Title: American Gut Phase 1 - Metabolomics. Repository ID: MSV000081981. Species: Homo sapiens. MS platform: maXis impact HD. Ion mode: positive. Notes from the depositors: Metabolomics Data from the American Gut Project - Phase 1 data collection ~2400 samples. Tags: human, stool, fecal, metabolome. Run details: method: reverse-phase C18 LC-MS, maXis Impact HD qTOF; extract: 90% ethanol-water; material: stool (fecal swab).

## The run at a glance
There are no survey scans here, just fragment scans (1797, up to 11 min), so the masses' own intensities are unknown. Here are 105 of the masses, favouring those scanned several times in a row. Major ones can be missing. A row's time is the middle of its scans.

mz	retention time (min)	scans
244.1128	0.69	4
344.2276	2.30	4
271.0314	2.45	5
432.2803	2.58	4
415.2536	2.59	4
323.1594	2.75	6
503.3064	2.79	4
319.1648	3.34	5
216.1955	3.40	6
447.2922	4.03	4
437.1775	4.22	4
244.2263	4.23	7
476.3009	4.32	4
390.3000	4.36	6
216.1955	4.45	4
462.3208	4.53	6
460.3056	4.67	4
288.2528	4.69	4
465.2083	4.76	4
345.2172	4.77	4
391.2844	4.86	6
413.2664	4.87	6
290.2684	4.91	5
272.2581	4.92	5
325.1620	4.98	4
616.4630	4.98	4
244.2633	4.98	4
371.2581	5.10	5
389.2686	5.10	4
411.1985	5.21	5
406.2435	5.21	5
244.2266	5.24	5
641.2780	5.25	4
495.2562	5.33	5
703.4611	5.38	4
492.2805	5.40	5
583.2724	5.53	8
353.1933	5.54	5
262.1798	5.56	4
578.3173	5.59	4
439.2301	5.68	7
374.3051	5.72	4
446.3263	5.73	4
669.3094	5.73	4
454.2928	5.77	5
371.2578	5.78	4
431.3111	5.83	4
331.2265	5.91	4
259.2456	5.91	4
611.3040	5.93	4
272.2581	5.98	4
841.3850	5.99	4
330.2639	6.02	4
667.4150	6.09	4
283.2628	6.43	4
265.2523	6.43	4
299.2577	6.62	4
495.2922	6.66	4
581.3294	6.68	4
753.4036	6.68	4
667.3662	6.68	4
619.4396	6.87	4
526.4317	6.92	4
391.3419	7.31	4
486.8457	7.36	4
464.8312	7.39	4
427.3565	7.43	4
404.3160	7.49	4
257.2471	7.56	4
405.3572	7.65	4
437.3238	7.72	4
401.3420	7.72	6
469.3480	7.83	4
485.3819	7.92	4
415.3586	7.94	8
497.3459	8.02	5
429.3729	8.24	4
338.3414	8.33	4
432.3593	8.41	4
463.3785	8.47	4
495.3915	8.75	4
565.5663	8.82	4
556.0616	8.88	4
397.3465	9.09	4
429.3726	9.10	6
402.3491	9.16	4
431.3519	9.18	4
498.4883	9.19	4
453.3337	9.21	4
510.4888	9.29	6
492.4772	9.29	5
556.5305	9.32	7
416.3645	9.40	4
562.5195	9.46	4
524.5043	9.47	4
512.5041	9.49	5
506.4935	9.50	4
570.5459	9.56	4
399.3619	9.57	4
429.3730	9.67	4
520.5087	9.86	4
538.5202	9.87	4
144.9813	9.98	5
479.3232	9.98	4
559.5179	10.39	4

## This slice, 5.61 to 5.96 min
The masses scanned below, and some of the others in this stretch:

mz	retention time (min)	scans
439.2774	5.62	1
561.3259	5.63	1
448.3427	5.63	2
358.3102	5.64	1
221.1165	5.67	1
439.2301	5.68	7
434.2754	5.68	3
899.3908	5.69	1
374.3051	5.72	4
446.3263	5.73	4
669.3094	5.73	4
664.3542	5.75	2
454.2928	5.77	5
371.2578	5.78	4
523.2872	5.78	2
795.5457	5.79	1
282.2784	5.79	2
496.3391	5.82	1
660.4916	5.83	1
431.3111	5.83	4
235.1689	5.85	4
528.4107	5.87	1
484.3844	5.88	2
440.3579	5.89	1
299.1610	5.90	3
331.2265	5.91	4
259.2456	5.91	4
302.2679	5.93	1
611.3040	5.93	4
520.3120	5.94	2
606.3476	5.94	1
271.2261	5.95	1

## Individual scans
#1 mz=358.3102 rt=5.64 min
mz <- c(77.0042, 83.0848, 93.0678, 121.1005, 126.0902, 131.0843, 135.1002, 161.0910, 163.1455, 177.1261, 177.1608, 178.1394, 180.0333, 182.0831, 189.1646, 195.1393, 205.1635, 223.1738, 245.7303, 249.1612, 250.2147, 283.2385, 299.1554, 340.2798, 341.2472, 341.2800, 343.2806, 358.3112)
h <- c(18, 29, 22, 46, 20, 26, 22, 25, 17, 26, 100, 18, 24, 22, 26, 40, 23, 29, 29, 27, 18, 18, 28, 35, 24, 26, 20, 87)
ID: Ion formula probably C24H40NO+. This ion alone may not settle the call.

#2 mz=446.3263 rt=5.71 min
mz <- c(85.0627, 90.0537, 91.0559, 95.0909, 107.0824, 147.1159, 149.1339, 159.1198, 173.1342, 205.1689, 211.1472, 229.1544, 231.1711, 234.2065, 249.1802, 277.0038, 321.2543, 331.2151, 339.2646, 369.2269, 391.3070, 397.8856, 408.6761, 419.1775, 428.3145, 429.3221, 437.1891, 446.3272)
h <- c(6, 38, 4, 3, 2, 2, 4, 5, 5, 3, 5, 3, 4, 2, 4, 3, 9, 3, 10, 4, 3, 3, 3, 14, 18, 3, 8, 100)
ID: Composition C27H44NO4+; not identified further.

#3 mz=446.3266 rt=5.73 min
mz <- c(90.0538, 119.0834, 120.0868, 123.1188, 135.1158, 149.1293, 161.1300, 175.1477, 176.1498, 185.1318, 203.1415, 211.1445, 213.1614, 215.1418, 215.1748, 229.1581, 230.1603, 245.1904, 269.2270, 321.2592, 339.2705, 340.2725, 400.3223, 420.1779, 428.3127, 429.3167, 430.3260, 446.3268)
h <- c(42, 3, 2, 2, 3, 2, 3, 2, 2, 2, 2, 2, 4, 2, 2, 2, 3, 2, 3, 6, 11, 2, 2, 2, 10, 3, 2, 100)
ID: Composition C27H44NO4+; not identified further. Class: Steroids and steroid derivatives. A better scan would help confirm this.
Annotated peaks:
90.0538 = C3H8NO2+
135.1158 = C10H15+
175.1477 = C13H19+
185.1318 = C14H17+
203.1415 = C14H19O+
215.1418 = C15H19O+
229.1581 = C16H21O+
428.3127 = C27H42NO3+
446.3268 = C27H44NO4+ precursor

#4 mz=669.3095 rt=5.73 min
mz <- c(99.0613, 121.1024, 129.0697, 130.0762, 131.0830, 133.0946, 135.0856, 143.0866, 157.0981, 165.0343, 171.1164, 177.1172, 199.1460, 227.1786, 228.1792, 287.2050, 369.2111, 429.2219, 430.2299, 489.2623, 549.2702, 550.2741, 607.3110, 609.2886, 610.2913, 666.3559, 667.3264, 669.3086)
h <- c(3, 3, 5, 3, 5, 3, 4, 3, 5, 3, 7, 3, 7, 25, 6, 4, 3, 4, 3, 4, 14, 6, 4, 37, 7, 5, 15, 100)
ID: Ion formula probably C31H50NaO14+.
Annotated peaks:
129.0697 = C10H9+
171.1164 = C13H15+
227.1786 = C17H23+
369.2111 = C16H33O9+
429.2219 = C23H34NaO6+
669.3086 = C31H50NaO14+ precursor

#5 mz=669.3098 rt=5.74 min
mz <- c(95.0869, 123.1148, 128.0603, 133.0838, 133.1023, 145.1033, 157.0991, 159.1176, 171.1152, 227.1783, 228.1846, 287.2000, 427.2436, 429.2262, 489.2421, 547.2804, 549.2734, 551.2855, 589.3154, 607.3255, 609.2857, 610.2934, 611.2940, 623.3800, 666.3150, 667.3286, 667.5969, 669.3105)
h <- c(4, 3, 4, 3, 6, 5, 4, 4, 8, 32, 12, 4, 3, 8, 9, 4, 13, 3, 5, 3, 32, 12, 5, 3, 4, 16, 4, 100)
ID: Losses from the precursor: C2H4O2 to 609.2857.

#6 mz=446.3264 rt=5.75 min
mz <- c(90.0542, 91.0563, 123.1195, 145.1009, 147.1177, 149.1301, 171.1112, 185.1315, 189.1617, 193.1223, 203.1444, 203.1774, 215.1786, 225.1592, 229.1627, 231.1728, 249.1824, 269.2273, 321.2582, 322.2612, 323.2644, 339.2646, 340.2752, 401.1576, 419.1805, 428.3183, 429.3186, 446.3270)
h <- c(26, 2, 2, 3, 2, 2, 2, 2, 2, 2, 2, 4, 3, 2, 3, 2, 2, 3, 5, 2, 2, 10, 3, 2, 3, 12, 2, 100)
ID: Composition C27H44NO4+; not identified further. A better scan would help confirm this.

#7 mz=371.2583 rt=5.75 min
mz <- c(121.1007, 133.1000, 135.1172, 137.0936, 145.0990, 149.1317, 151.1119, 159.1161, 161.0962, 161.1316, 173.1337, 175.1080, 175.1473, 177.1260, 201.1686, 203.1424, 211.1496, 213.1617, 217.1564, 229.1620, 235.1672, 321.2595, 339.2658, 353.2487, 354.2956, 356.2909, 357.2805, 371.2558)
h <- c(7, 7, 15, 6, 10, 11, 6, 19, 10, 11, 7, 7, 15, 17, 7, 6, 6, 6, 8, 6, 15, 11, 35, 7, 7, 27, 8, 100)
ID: Ion formula probably C24H35O3+.

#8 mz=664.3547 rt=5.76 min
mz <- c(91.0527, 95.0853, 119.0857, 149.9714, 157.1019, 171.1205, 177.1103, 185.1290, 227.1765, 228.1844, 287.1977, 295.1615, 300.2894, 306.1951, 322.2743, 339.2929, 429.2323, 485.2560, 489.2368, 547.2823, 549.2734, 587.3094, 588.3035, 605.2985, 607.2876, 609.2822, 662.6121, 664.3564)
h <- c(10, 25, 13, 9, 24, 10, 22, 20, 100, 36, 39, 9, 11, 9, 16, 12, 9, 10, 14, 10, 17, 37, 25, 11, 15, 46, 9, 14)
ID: Ion formula probably C31H54NO14+. This ion alone may not settle the call. Much of the strong signal is not assigned to this ion.

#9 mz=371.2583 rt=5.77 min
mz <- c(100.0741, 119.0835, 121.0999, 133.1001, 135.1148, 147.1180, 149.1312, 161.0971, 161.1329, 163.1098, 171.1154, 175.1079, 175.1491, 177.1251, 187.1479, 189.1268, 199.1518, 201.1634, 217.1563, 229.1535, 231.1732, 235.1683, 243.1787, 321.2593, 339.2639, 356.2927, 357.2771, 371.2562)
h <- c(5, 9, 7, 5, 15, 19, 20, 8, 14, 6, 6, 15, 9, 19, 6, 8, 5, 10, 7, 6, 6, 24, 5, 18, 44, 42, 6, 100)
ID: Ion formula probably C24H35O3+.

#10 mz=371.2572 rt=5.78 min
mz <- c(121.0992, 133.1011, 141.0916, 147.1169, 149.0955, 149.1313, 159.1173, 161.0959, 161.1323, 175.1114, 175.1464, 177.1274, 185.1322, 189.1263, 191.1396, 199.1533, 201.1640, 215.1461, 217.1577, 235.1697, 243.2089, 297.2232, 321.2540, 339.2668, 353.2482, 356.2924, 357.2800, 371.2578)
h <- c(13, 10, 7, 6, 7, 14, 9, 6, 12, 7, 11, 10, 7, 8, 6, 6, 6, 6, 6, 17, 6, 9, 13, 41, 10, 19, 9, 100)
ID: Composition C24H35O3+; not identified further.

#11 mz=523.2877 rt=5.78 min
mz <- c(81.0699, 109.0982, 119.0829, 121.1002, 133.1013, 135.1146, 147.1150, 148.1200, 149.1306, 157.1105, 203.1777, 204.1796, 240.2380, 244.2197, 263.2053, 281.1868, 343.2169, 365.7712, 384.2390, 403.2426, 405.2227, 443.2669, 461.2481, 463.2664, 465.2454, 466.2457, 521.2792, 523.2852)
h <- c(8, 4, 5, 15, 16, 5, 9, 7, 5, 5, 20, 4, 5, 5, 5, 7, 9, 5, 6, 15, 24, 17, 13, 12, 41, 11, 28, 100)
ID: Ion formula probably C26H44NaO9+.

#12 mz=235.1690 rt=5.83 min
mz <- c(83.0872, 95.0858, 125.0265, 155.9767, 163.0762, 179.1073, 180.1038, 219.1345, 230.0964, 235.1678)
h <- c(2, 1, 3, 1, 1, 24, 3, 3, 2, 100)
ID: Composition C15H23O2+; not identified further. A better scan would help confirm this.

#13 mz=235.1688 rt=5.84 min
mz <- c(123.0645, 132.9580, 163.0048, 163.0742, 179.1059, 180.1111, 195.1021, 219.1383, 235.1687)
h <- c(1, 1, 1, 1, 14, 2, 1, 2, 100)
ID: [M+H]+ of C15H22O2; best candidate, uncertain: 3,5-Ditert-butyl-4-hydroxybenzaldehyde, CC(C)(C)c1cc(C=O)cc(C(C)(C)C)c1O. A better scan would help confirm this.
Annotated peaks:
163.0742 = C10H11O2+
179.1059 = C11H15O2+
235.1687 = C15H23O2+ precursor
Ranked candidates for C15H22O2 [M+H]+:
3,5-Ditert-butyl-4-hydroxybenzaldehyde, CC(C)(C)c1cc(C=O)cc(C(C)(C)C)c1O (0.68)
3,5-Di-tert-butylsalicylaldehyde, CC(C)(C)c1cc(C=O)c(O)c(C(C)(C)C)c1 (0.17)
something else (0.15)

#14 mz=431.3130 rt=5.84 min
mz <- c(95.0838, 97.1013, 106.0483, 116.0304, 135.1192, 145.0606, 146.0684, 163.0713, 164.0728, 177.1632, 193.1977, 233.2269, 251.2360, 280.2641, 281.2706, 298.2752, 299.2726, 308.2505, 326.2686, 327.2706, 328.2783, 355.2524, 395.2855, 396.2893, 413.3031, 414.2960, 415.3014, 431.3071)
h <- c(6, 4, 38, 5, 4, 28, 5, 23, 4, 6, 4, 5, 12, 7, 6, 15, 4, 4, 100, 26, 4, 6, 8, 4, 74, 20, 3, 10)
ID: Ion formula probably C27H43O4+. A better scan would help confirm this. Much of the strong signal is not assigned to this ion.

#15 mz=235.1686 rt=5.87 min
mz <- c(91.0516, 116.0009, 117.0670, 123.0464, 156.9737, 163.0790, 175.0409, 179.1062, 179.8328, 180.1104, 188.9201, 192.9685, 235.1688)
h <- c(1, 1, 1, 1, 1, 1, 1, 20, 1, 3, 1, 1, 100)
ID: Likely 3,5-Ditert-butyl-4-hydroxybenzaldehyde, CC(C)(C)c1cc(C=O)cc(C(C)(C)C)c1O (C15H22O2, [M+H]+). A better scan would help confirm this.
Annotated peaks:
179.1062 = C11H15O2+ (*c1cc(C=O)cc(C(C)(C)C)c1O)
235.1688 = C15H23O2+ precursor
Ranked candidates for C15H22O2 [M+H]+:
3,5-Ditert-butyl-4-hydroxybenzaldehyde, CC(C)(C)c1cc(C=O)cc(C(C)(C)C)c1O (0.74)
3,5-Di-tert-butylsalicylaldehyde, CC(C)(C)c1cc(C=O)c(O)c(C(C)(C)C)c1 (0.11)
something else (0.15)

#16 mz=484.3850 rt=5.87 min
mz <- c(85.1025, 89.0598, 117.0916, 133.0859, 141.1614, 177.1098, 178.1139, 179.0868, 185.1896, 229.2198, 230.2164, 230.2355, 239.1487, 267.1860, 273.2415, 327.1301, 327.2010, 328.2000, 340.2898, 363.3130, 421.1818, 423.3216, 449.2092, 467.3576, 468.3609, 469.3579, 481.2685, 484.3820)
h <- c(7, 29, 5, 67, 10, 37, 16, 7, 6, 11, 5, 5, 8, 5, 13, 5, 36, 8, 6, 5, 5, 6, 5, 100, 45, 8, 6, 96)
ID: Ion C24H54NO8+, likely [M+NH4]+ of C24H50O8; structure open. A better scan would help confirm this.
Annotated peaks:
89.0598 = C4H9O2+
133.0859 = C6H13O3+
185.1896 = C12H25O+
239.1487 = C10H23O6+
327.2010 = C14H31O8+
467.3576 = C24H51O8+
484.3820 = C24H54NO8+ precursor
Ranked candidates for C24H50O8 [M+NH4]+:
CCCCCCCCCCOCCOCCOCCOCCOCCOCCOCCO (0.24)
CCCCCCCCCCC(O)COCCOCCOCCOCCOCCOCCO (0.04)
something else (0.72)

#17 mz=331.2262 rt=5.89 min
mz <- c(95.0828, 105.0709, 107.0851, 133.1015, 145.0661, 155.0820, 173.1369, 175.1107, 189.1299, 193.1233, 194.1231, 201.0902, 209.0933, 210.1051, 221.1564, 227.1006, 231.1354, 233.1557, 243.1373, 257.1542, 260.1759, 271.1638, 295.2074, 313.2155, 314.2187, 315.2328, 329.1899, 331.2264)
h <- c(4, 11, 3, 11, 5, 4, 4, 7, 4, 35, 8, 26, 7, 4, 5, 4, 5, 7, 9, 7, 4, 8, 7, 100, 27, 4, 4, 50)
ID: Composition C21H31O3+; not identified further. A better scan would help confirm this.
Annotated peaks:
133.1015 = C10H13+
175.1107 = C12H15O+
201.0902 = C13H13O2+
243.1373 = C16H19O2+
313.2155 = C21H29O2+
331.2264 = C21H31O3+ precursor
Ranked candidates for C21H30O3 [M+H]+:
11-Hydroxy-THC, CCCCCc1cc(O)c2c(c1)OC(C)(C)C1CCC(CO)=CC21 (0.06)
8-Hydroxy-delta-9-THC, CCCCCc1cc(O)c2c(c1)OC(C)(C)C1CC(O)C(C)=CC21 (0.04)
something else (0.90)

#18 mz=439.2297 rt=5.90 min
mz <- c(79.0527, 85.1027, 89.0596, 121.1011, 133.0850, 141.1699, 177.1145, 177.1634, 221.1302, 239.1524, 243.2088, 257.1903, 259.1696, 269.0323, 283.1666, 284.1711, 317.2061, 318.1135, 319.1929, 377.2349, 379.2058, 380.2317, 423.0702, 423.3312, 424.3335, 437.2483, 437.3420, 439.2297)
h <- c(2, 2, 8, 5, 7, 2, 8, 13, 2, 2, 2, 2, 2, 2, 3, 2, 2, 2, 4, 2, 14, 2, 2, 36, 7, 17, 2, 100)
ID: Ion formula probably C21H36NaO8+.

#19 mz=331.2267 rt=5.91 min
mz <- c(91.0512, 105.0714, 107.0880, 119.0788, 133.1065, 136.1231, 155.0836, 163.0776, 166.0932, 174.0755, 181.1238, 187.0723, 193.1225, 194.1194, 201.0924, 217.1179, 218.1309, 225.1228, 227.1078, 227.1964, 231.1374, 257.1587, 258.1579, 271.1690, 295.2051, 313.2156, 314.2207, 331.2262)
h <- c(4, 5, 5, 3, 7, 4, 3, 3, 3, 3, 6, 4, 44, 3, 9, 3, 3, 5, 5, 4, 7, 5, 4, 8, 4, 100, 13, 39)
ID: Ion C21H31O3+, likely [M+H]+ of C21H30O3; structure open.
Annotated peaks:
193.1225 = C12H17O2+
231.1374 = C15H19O2+
271.1690 = C18H23O2+
295.2051 = C21H27O+
313.2156 = C21H29O2+
331.2262 = C21H31O3+ precursor
Ranked candidates for C21H30O3 [M+H]+:
8-Hydroxy-delta-9-THC, CCCCCc1cc(O)c2c(c1)OC(C)(C)C1CC(O)C(C)=CC21 (0.14)
CCCCCc1cc(O)c2c(c1)OCC(C)(O)C1CCC(C)=CC21 (0.03)
something else (0.83)

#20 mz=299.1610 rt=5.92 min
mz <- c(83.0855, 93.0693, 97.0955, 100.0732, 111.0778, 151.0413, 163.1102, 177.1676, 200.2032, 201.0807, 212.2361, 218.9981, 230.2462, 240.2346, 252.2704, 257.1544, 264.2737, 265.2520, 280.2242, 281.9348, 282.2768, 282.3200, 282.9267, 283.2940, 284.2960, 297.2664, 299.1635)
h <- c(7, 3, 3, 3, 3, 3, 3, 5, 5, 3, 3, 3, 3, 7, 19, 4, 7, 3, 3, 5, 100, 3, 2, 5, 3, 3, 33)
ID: Composition C17H24NaO3+; not identified further. This ion alone may not settle the call. Much of the strong signal is not assigned to this ion.

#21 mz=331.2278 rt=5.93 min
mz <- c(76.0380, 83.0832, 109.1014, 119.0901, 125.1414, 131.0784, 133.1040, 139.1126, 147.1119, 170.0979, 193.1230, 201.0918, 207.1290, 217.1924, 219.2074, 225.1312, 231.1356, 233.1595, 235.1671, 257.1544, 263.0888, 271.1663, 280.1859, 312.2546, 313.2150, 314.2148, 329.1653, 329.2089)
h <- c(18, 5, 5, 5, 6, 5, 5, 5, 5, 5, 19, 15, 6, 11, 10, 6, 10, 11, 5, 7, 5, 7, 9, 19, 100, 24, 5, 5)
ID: Ion formula probably C21H31O3+.

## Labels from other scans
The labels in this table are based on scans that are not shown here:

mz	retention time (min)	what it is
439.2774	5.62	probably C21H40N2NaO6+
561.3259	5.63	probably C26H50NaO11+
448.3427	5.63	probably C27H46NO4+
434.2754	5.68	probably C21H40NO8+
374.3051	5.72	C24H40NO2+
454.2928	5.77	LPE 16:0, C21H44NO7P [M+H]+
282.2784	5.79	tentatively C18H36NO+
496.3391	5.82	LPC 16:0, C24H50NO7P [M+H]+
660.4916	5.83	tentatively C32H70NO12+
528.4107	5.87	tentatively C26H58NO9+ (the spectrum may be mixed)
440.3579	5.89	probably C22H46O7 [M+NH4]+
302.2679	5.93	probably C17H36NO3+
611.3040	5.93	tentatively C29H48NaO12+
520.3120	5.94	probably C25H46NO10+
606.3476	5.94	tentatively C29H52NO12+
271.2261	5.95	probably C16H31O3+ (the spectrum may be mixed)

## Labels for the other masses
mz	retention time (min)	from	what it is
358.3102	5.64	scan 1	tentatively C24H40NO+
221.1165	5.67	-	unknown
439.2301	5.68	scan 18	tentatively C21H36NaO8+
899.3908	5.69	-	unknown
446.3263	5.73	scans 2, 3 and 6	probably C27H44NO4+
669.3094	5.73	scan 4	tentatively C31H50NaO14+
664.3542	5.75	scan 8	tentatively C31H54NO14+ (the spectrum may be mixed)
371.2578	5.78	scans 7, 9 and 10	tentatively C24H35O3+
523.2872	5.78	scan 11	tentatively C26H44NaO9+
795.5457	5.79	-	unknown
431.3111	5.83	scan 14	tentatively C27H43O4+ (the spectrum may be mixed)
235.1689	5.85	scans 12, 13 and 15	likely 3,5-Ditert-butyl-4-hydroxybenzaldehyde, C15H22O2 [M+H]+, usually a lab contaminant
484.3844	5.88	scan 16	probably C24H50O8 [M+NH4]+
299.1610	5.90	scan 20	probably C17H24NaO3+ (the spectrum may be mixed)
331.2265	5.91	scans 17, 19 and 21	probably C21H30O3 [M+H]+
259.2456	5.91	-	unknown